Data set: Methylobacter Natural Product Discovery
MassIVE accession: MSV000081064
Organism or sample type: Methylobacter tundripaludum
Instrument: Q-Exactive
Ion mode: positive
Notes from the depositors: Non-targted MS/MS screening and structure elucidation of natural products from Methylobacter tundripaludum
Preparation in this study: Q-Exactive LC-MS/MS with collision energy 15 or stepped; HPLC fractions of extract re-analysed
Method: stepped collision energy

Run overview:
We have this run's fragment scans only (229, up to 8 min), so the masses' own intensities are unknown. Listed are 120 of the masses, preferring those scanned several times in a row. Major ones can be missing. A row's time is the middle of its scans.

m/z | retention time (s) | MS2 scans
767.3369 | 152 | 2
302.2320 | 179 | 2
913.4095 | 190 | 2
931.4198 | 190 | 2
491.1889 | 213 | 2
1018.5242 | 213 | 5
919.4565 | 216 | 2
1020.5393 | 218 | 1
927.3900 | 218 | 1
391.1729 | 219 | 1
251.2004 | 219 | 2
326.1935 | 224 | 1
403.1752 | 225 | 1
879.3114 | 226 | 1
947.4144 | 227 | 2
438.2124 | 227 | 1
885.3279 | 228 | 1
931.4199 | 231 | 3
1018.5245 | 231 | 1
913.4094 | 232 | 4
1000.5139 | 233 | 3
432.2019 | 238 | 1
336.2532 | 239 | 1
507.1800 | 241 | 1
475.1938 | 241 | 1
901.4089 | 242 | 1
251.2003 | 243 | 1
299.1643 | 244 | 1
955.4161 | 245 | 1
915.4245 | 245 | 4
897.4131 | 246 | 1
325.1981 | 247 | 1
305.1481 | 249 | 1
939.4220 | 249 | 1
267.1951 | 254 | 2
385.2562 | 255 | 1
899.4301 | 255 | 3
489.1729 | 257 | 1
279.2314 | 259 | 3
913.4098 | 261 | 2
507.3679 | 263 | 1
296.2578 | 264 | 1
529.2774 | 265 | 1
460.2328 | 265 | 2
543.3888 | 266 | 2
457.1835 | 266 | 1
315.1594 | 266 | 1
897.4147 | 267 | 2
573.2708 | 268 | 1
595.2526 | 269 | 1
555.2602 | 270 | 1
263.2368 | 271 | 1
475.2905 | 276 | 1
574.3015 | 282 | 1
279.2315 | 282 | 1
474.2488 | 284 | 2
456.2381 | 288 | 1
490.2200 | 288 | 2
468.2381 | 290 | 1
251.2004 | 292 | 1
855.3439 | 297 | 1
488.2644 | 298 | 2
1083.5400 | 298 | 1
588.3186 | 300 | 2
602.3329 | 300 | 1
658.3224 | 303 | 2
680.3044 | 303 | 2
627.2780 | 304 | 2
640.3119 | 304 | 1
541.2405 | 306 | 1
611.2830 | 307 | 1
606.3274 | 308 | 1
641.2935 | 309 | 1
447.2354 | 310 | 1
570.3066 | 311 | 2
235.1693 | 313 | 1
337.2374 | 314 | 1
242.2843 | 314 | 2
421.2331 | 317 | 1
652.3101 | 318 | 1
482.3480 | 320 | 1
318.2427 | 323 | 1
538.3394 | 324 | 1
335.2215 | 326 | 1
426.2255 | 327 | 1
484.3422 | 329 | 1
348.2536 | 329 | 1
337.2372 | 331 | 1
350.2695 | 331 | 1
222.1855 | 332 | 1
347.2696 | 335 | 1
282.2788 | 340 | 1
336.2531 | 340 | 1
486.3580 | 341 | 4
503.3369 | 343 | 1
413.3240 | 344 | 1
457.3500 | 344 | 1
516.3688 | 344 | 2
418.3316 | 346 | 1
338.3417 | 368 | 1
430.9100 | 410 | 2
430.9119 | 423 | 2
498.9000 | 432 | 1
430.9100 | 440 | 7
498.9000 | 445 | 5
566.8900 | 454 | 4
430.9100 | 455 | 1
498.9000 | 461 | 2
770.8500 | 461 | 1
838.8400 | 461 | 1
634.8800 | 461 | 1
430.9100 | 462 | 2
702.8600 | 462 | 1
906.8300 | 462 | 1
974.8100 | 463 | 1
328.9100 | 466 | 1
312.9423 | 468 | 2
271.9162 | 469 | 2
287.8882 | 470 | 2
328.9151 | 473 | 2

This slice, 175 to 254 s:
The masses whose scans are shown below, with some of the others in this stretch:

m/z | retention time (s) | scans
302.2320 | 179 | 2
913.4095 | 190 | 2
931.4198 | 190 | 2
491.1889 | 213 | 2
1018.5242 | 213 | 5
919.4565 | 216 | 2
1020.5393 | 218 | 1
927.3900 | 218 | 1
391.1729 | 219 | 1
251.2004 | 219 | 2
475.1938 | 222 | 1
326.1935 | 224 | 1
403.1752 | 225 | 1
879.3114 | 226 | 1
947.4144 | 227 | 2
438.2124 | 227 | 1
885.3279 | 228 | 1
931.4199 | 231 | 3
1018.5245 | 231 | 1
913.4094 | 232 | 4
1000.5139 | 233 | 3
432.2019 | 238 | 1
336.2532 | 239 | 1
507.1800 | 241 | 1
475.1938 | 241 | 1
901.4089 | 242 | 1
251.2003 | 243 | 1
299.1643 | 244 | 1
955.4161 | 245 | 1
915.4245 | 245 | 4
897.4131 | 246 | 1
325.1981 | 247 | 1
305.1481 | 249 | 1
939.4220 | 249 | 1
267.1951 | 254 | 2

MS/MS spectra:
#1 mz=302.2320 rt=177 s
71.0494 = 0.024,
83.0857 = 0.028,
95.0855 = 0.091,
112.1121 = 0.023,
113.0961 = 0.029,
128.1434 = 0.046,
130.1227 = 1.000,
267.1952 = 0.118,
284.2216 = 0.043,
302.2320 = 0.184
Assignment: Ion C16H32NO4+, likely [M+H]+ of C16H31NO4; structure open. Likely class: Fatty Acyls.
Peaks:
95.0855 = C7H11+
128.1434 = C8H18N+
130.1227 = C7H16NO+
267.1952 = C16H27O3+ (H2O + NH3 lost)
284.2216 = C16H30NO3+ (H2O lost)
302.2320 = C16H32NO4+ (precursor)

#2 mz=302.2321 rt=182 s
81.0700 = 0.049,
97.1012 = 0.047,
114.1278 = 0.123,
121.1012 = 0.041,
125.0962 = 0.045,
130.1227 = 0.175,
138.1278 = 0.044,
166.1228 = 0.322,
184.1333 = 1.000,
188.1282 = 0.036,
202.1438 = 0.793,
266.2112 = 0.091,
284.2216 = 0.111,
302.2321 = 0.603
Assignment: Composition C16H32NO4+; not identified further.
Peaks:
81.0700 = C6H9+
97.1012 = C7H13+
114.1278 = C7H16N+
121.1012 = C9H13+
125.0962 = C8H13O+
130.1227 = C7H16NO+
138.1278 = C9H16N+
166.1228 = C10H16NO+
184.1333 = C10H18NO2+
202.1438 = C10H20NO3+
266.2112 = C16H28NO2+ (2 H2O lost)
284.2216 = C16H30NO3+ (H2O lost)
302.2321 = C16H32NO4+ (precursor)

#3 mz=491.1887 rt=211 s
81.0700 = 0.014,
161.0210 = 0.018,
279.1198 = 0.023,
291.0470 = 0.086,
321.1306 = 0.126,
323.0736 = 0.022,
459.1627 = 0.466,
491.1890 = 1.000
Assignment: Ion C23H32NaO10+, likely [M+Na]+ of C23H32O10; structure open.
Peaks:
279.1198 = C13H20NaO5+
291.0470 = C12H12NaO7+
321.1306 = C15H22NaO6+
323.0736 = C13H16NaO8+
459.1627 = C22H28NaO9+ (CH4O lost)
491.1890 = C23H32NaO10+ (precursor)

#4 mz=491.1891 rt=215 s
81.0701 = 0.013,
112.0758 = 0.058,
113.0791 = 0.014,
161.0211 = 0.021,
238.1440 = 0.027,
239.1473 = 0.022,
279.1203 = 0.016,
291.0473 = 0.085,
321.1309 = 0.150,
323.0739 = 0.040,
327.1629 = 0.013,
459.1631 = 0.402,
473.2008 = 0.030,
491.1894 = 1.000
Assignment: Ion C23H32NaO10+, likely [M+Na]+ of C23H32O10; structure open.
Peaks:
161.0211 = C7H6NaO3+
279.1203 = C13H20NaO5+
291.0473 = C12H12NaO7+
321.1309 = C15H22NaO6+
323.0739 = C13H16NaO8+
459.1631 = C22H28NaO9+ (CH4O lost)
491.1894 = C23H32NaO10+ (precursor)

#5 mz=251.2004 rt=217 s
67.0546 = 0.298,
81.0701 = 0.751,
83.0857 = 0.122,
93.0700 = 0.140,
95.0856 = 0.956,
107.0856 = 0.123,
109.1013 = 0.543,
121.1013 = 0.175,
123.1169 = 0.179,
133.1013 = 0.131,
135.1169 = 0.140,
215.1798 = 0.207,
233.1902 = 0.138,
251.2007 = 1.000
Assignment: Composition C16H27O2+; not identified further. Likely class: Fatty Acyls.
Peaks:
67.0546 = C5H7+
81.0701 = C6H9+
83.0857 = C6H11+
93.0700 = C7H9+
95.0856 = C7H11+
107.0856 = C8H11+
109.1013 = C8H13+
121.1013 = C9H13+
123.1169 = C9H15+
133.1013 = C10H13+
135.1169 = C10H15+
215.1798 = C16H23+ (2 H2O lost)
233.1902 = C16H25O+ (H2O lost)
251.2007 = C16H27O2+ (precursor)

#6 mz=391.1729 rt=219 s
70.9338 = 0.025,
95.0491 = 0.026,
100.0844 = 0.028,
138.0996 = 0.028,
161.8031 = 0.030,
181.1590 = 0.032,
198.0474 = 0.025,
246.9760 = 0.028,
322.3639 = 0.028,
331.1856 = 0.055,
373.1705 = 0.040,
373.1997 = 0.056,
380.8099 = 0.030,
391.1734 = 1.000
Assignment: Best ion formula, uncertain: C19H28NaO7+. Another ion of the same compound would help confirm this.

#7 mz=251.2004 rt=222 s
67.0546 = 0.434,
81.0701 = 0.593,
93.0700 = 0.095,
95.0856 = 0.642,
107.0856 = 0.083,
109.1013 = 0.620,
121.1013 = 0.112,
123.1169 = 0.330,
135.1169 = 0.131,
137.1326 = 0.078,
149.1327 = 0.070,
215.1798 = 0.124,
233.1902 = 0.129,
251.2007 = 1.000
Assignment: Composition C16H27O2+; not identified further. Likely class: Fatty Acyls.
Peaks:
67.0546 = C5H7+
81.0701 = C6H9+
93.0700 = C7H9+
95.0856 = C7H11+
107.0856 = C8H11+
109.1013 = C8H13+
121.1013 = C9H13+
123.1169 = C9H15+
135.1169 = C10H15+
137.1326 = C10H17+
149.1327 = C11H17+
215.1798 = C16H23+ (2 H2O lost)
233.1902 = C16H25O+ (H2O lost)
251.2007 = C16H27O2+ (precursor)

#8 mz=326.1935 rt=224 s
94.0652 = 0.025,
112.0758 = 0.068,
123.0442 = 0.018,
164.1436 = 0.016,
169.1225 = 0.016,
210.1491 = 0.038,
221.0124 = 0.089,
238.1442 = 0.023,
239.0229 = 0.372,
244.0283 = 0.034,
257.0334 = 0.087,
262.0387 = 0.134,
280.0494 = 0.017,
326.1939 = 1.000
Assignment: Composition C15H29NNaO5+; not identified further. Another ion of the same compound would help confirm this.

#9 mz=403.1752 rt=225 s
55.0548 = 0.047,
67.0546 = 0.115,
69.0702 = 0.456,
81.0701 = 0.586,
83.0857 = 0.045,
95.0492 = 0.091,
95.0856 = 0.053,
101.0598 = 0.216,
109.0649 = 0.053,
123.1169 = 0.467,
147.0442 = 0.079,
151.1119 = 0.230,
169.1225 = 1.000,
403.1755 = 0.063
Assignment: Ion C22H27O7+, likely [M+H]+ of C22H26O7; structure open.
Peaks:
55.0548 = C4H7+
67.0546 = C5H7+
69.0702 = C5H9+
81.0701 = C6H9+
83.0857 = C6H11+
95.0492 = C6H7O+
95.0856 = C7H11+
101.0598 = C5H9O2+
109.0649 = C7H9O+
123.1169 = C9H15+
147.0442 = C9H7O2+
151.1119 = C10H15O+
169.1225 = C10H17O2+
403.1755 = C22H27O7+ (precursor)

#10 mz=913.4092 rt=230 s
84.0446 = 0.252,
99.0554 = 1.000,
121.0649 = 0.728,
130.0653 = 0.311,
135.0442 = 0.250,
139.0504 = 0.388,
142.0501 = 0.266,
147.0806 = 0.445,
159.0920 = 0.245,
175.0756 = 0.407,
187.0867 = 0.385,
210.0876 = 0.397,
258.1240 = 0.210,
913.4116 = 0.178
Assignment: Best ion formula, uncertain: C46H57N8O12+.
Peaks:
84.0446 = C4H6NO+
99.0554 = C4H7N2O+
121.0649 = C8H9O+
130.0653 = C9H8N+
135.0442 = C8H7O2+
139.0504 = C6H7N2O2+
142.0501 = C6H8NO3+
147.0806 = C10H11O+
159.0920 = C10H11N2+
175.0756 = C11H11O2+
187.0867 = C11H11N2O+
210.0876 = C9H12N3O3+
258.1240 = C14H16N3O2+
913.4116 = C46H57N8O12+ (precursor)

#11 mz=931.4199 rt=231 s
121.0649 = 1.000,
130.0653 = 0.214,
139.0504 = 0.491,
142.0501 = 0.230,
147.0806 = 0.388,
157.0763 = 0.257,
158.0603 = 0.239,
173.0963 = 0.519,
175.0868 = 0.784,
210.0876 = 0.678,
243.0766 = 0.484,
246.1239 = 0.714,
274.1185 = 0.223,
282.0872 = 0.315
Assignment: Best ion formula, uncertain: C46H59N8O13+.
Peaks:
121.0649 = C8H9O+
130.0653 = C9H8N+
139.0504 = C6H7N2O2+
142.0501 = C6H8NO3+
147.0806 = C10H11O+
157.0763 = C10H9N2+
158.0603 = C10H8NO+
173.0963 = C12H13O+
175.0868 = C10H11N2O+
210.0876 = C9H12N3O3+
243.0766 = C13H11N2O3+
246.1239 = C13H16N3O2+
274.1185 = C14H16N3O3+
282.0872 = C15H12N3O3+

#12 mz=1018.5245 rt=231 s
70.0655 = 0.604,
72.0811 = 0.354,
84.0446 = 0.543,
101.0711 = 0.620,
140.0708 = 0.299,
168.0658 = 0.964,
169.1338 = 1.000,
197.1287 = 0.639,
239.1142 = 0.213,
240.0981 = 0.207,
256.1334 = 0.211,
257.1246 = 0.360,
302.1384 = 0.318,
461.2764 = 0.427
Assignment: Fragments with one fitting formula: 169.1338 C9H17N2O+, 168.0658 C8H10NO3+, 140.0708 C7H10NO2+, 101.0711 C4H9N2O+, 84.0446 C4H6NO+, 72.0811 C4H10N+, 70.0655 C4H8N+. Commonly read as 84.0446 (glutamate or glutamine fragment), 70.0655 (proline immonium), though other structures fit. Formula: undetermined. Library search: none.

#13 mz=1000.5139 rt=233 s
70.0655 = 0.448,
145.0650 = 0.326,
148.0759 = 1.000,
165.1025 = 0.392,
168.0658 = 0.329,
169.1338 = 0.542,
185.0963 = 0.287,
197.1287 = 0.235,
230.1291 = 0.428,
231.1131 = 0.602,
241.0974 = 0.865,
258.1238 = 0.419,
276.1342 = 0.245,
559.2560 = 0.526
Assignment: Fragments with one fitting formula: 169.1338 C9H17N2O+, 168.0658 C8H10NO3+, 165.1025 C9H13N2O+, 70.0655 C4H8N+. Commonly read as 70.0655 (proline immonium), though other structures fit. Formula: undetermined. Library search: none.

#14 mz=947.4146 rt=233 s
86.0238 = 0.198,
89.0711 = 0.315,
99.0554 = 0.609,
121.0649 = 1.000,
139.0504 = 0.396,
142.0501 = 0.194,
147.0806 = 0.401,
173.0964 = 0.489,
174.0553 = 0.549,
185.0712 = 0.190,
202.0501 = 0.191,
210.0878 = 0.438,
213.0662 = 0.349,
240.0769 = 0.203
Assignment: Best ion formula, uncertain: C46H59N8O14+. This scan alone may not settle the call.
Peaks:
86.0238 = C3H4NO2+
89.0711 = C3H9N2O+
99.0554 = C4H7N2O+
121.0649 = C8H9O+
139.0504 = C6H7N2O2+
142.0501 = C6H8NO3+
147.0806 = C10H11O+
173.0964 = C12H13O+
174.0553 = C10H8NO2+
185.0712 = C11H9N2O+
202.0501 = C11H8NO3+
210.0878 = C9H12N3O3+
213.0662 = C12H9N2O2+
240.0769 = C13H10N3O2+

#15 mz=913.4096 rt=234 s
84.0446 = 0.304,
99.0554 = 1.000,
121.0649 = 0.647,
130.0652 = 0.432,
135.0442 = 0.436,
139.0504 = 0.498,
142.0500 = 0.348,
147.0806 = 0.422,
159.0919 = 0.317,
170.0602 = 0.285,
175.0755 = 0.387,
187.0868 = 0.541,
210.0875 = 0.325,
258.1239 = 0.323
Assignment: Best ion formula, uncertain: C46H57N8O12+.
Peaks:
84.0446 = C4H6NO+
99.0554 = C4H7N2O+
121.0649 = C8H9O+
130.0652 = C9H8N+
135.0442 = C8H7O2+
139.0504 = C6H7N2O2+
142.0500 = C6H8NO3+
147.0806 = C10H11O+
159.0919 = C10H11N2+
170.0602 = C11H8NO+
175.0755 = C11H11O2+
187.0868 = C11H11N2O+
210.0875 = C9H12N3O3+
258.1239 = C14H16N3O2+

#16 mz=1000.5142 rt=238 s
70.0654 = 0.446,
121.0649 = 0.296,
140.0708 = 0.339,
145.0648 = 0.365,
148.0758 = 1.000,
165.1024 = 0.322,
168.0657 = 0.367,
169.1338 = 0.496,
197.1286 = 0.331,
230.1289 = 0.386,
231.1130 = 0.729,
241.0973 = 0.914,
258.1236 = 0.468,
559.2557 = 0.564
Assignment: Fragments with one fitting formula: 169.1338 C9H17N2O+, 168.0657 C8H10NO3+, 165.1024 C9H13N2O+, 140.0708 C7H10NO2+, 121.0649 C8H9O+, 70.0654 C4H8N+. Commonly read as 70.0654 (proline immonium), though other structures fit. Formula: undetermined. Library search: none.

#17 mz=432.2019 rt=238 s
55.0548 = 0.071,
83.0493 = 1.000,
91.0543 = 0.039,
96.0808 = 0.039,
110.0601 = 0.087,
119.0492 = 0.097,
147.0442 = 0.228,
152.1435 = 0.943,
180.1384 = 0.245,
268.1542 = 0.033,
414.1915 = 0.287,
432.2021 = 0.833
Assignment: Precursor ion composition C23H30NO7+; no structure assigned.
Peaks:
55.0548 = C4H7+
83.0493 = C5H7O+
110.0601 = C6H8NO+
119.0492 = C8H7O+
147.0442 = C9H7O2+
152.1435 = C10H18N+
180.1384 = C11H18NO+
414.1915 = C23H28NO6+ (H2O lost)
432.2021 = C23H30NO7+ (precursor)

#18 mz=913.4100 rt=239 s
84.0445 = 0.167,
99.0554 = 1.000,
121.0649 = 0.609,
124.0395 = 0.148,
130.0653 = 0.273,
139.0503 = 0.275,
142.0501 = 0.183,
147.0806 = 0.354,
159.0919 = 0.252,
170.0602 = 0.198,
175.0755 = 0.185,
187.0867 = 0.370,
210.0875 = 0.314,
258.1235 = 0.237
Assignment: Best ion formula, uncertain: C46H57N8O12+.
Peaks:
84.0445 = C4H6NO+
99.0554 = C4H7N2O+
121.0649 = C8H9O+
124.0395 = C6H6NO2+
130.0653 = C9H8N+
139.0503 = C6H7N2O2+
142.0501 = C6H8NO3+
147.0806 = C10H11O+
159.0919 = C10H11N2+
170.0602 = C11H8NO+
175.0755 = C11H11O2+
187.0867 = C11H11N2O+
210.0875 = C9H12N3O3+
258.1235 = C14H16N3O2+

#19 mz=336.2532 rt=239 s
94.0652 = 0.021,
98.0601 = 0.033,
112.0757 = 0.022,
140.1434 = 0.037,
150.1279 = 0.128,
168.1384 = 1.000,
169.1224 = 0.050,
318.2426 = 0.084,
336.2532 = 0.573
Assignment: Composition C20H34NO3+; not identified further.
Peaks:
150.1279 = C10H16N+
168.1384 = C10H18NO+
169.1224 = C10H17O2+
318.2426 = C20H32NO2+ (H2O lost)
336.2532 = C20H34NO3+ (precursor)

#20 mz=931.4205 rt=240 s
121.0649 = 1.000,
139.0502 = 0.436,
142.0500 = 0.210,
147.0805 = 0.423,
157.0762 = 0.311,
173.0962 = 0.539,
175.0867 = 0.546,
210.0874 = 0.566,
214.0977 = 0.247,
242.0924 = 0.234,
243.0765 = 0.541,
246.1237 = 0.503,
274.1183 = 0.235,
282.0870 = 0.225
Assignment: Best ion formula, uncertain: C46H59N8O13+.
Peaks:
121.0649 = C8H9O+
139.0502 = C6H7N2O2+
142.0500 = C6H8NO3+
147.0805 = C10H11O+
157.0762 = C10H9N2+
173.0962 = C12H13O+
175.0867 = C10H11N2O+
210.0874 = C9H12N3O3+
214.0977 = C12H12N3O+
242.0924 = C13H12N3O2+
243.0765 = C13H11N2O3+
246.1237 = C13H16N3O2+
274.1183 = C14H16N3O3+
282.0870 = C15H12N3O3+

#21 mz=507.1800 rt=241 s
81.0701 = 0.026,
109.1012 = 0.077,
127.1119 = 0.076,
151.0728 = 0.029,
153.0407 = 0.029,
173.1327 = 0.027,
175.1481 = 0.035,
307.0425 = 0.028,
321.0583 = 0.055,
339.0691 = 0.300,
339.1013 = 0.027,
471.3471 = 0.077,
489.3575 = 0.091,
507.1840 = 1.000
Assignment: Fragments with one fitting formula: 173.1327 C13H17+, 127.1119 C8H15O+, 109.1012 C8H13+, 81.0701 C6H9+. Formula: undetermined. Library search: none.

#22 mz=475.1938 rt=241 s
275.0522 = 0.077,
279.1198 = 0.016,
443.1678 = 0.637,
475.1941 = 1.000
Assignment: Ion C23H32NaO9+, likely [M+Na]+ of C23H32O9; structure open.
Peaks:
275.0522 = C12H12NaO6+
443.1678 = C22H28NaO8+ (CH4O lost)
475.1941 = C23H32NaO9+ (precursor)

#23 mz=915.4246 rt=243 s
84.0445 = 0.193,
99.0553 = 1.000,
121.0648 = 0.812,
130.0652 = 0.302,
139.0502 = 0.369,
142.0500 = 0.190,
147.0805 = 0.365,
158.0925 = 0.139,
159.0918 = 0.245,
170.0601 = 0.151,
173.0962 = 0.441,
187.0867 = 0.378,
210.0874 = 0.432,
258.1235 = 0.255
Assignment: Ion C46H59N8O12+, likely [M+H]+ of C46H58N8O12; structure open.
Peaks:
84.0445 = C4H6NO+
99.0553 = C4H7N2O+
121.0648 = C8H9O+
130.0652 = C9H8N+
139.0502 = C6H7N2O2+
142.0500 = C6H8NO3+
147.0805 = C10H11O+
158.0925 = C6H12N3O2+
159.0918 = C10H11N2+
170.0601 = C11H8NO+
173.0962 = C12H13O+
187.0867 = C11H11N2O+
210.0874 = C9H12N3O3+
258.1235 = C14H16N3O2+

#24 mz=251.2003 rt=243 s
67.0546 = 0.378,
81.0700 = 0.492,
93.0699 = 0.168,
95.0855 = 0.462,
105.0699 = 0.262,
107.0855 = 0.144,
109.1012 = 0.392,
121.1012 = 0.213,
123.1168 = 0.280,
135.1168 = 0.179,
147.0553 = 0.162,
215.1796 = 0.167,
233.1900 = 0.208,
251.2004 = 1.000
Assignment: Composition C16H27O2+; not identified further. Likely class: Fatty Acyls.
Peaks:
67.0546 = C5H7+
81.0700 = C6H9+
93.0699 = C7H9+
95.0855 = C7H11+
105.0699 = C8H9+
107.0855 = C8H11+
109.1012 = C8H13+
121.1012 = C9H13+
123.1168 = C9H15+
135.1168 = C10H15+
215.1796 = C16H23+ (2 H2O lost)
233.1900 = C16H25O+ (H2O lost)
251.2004 = C16H27O2+ (precursor)

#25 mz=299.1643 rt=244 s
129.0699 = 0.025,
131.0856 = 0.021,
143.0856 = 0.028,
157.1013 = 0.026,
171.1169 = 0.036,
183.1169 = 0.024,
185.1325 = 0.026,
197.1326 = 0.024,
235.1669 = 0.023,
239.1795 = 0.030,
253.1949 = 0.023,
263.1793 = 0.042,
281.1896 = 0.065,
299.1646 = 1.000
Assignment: Best ion formula, uncertain: C19H23O3+.
Peaks:
129.0699 = C10H9+
131.0856 = C10H11+
143.0856 = C11H11+
157.1013 = C12H13+
171.1169 = C13H15+
183.1169 = C14H15+
185.1325 = C14H17+
197.1326 = C15H17+
299.1646 = C19H23O3+ (precursor)

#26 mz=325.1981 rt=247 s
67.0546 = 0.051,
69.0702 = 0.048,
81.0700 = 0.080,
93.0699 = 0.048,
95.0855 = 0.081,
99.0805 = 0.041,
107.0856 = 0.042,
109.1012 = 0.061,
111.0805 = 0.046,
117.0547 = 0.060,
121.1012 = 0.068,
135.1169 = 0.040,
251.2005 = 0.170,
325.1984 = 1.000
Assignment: Fragments with one fitting formula: 135.1169 C10H15+, 121.1012 C9H13+, 117.0547 C5H9O3+, 111.0805 C7H11O+, 109.1012 C8H13+, 107.0856 C8H11+, 99.0805 C6H11O+, 95.0855 C7H11+, 93.0699 C7H9+, 81.0700 C6H9+, 69.0702 C5H9+, 67.0546 C5H7+. Tentative formulas, best first: C16H30NaO5+, score 0.08. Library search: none.

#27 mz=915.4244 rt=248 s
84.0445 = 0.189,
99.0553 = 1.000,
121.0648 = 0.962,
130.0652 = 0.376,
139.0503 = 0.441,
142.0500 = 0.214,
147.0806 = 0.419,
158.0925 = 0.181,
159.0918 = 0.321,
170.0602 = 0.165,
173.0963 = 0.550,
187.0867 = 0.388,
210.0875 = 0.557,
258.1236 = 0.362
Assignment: Ion C46H59N8O12+, likely [M+H]+ of C46H58N8O12; structure open.
Peaks:
84.0445 = C4H6NO+
99.0553 = C4H7N2O+
121.0648 = C8H9O+
130.0652 = C9H8N+
139.0503 = C6H7N2O2+
142.0500 = C6H8NO3+
147.0806 = C10H11O+
158.0925 = C6H12N3O2+
159.0918 = C10H11N2+
170.0602 = C11H8NO+
173.0963 = C12H13O+
187.0867 = C11H11N2O+
210.0875 = C9H12N3O3+
258.1236 = C14H16N3O2+

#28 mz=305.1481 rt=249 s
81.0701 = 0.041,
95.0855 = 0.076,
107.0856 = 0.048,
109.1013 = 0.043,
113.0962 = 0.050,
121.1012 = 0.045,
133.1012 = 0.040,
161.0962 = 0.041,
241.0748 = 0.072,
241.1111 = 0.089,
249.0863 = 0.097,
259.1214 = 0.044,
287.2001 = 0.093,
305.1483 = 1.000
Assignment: Losses from the precursor: C4H8 to 249.0863. Fragments with one fitting formula: 133.1012 C10H13+, 121.1012 C9H13+, 113.0962 C7H13O+, 109.1013 C8H13+, 107.0856 C8H11+, 95.0855 C7H11+, 81.0701 C6H9+. Formula: undetermined. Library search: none.

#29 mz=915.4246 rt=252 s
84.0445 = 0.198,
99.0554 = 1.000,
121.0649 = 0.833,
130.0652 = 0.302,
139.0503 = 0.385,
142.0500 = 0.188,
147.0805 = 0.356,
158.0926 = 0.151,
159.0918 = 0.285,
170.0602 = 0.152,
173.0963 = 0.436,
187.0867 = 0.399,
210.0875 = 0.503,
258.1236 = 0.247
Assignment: Ion C46H59N8O12+, likely [M+H]+ of C46H58N8O12; structure open.
Peaks:
84.0445 = C4H6NO+
99.0554 = C4H7N2O+
121.0649 = C8H9O+
130.0652 = C9H8N+
139.0503 = C6H7N2O2+
142.0500 = C6H8NO3+
147.0805 = C10H11O+
158.0926 = C6H12N3O2+
159.0918 = C10H11N2+
170.0602 = C11H8NO+
173.0963 = C12H13O+
187.0867 = C11H11N2O+
210.0875 = C9H12N3O3+
258.1236 = C14H16N3O2+

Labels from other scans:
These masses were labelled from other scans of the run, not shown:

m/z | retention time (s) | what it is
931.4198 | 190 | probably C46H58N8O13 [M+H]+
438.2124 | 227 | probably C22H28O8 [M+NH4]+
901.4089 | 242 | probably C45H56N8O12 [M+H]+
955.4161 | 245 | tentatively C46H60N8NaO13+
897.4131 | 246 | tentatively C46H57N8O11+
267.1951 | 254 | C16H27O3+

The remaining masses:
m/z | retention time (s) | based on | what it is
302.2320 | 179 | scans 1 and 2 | probably C16H31NO4 [M+H]+
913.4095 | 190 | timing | probably [M+H-H2O]+ of the molecule that gives 931.4198 (C46H58N8O13)
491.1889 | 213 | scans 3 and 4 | probably C23H32O10 [M+Na]+
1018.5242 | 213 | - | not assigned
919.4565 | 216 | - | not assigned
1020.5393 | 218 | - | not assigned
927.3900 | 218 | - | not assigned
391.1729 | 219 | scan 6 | tentatively C19H28NaO7+
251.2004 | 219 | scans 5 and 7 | C16H27O2+
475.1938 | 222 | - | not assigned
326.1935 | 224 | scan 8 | probably C15H29NNaO5+
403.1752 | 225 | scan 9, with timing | probably [M+H-H2O]+ of the molecule that gives 438.2124 (C22H28O8)
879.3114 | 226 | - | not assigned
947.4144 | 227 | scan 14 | tentatively C46H59N8O14+
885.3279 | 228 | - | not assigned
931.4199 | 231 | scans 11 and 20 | tentatively C46H59N8O13+
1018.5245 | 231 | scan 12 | not assigned
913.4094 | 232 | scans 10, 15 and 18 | tentatively C46H57N8O12+
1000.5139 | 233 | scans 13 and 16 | not assigned
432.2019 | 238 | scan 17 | C23H30NO7+
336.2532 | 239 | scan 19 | C20H34NO3+
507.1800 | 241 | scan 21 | not assigned
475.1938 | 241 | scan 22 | probably C23H32O9 [M+Na]+
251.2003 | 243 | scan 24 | C16H27O2+
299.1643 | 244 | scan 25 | tentatively C19H23O3+
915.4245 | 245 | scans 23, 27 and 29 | probably C46H58N8O12 [M+H]+
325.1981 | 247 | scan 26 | not assigned
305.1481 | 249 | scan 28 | not assigned
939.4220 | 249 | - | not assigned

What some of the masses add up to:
- At 190 s, 2 masses probably come from one molecule, C46H58N8O13: 931.4198 [M+H]+ and 913.4095 [M+H-H2O]+.
- At 227 s, 2 masses probably come from one molecule, C22H28O8: 438.2124 [M+NH4]+ and 403.1752 [M+H-H2O]+.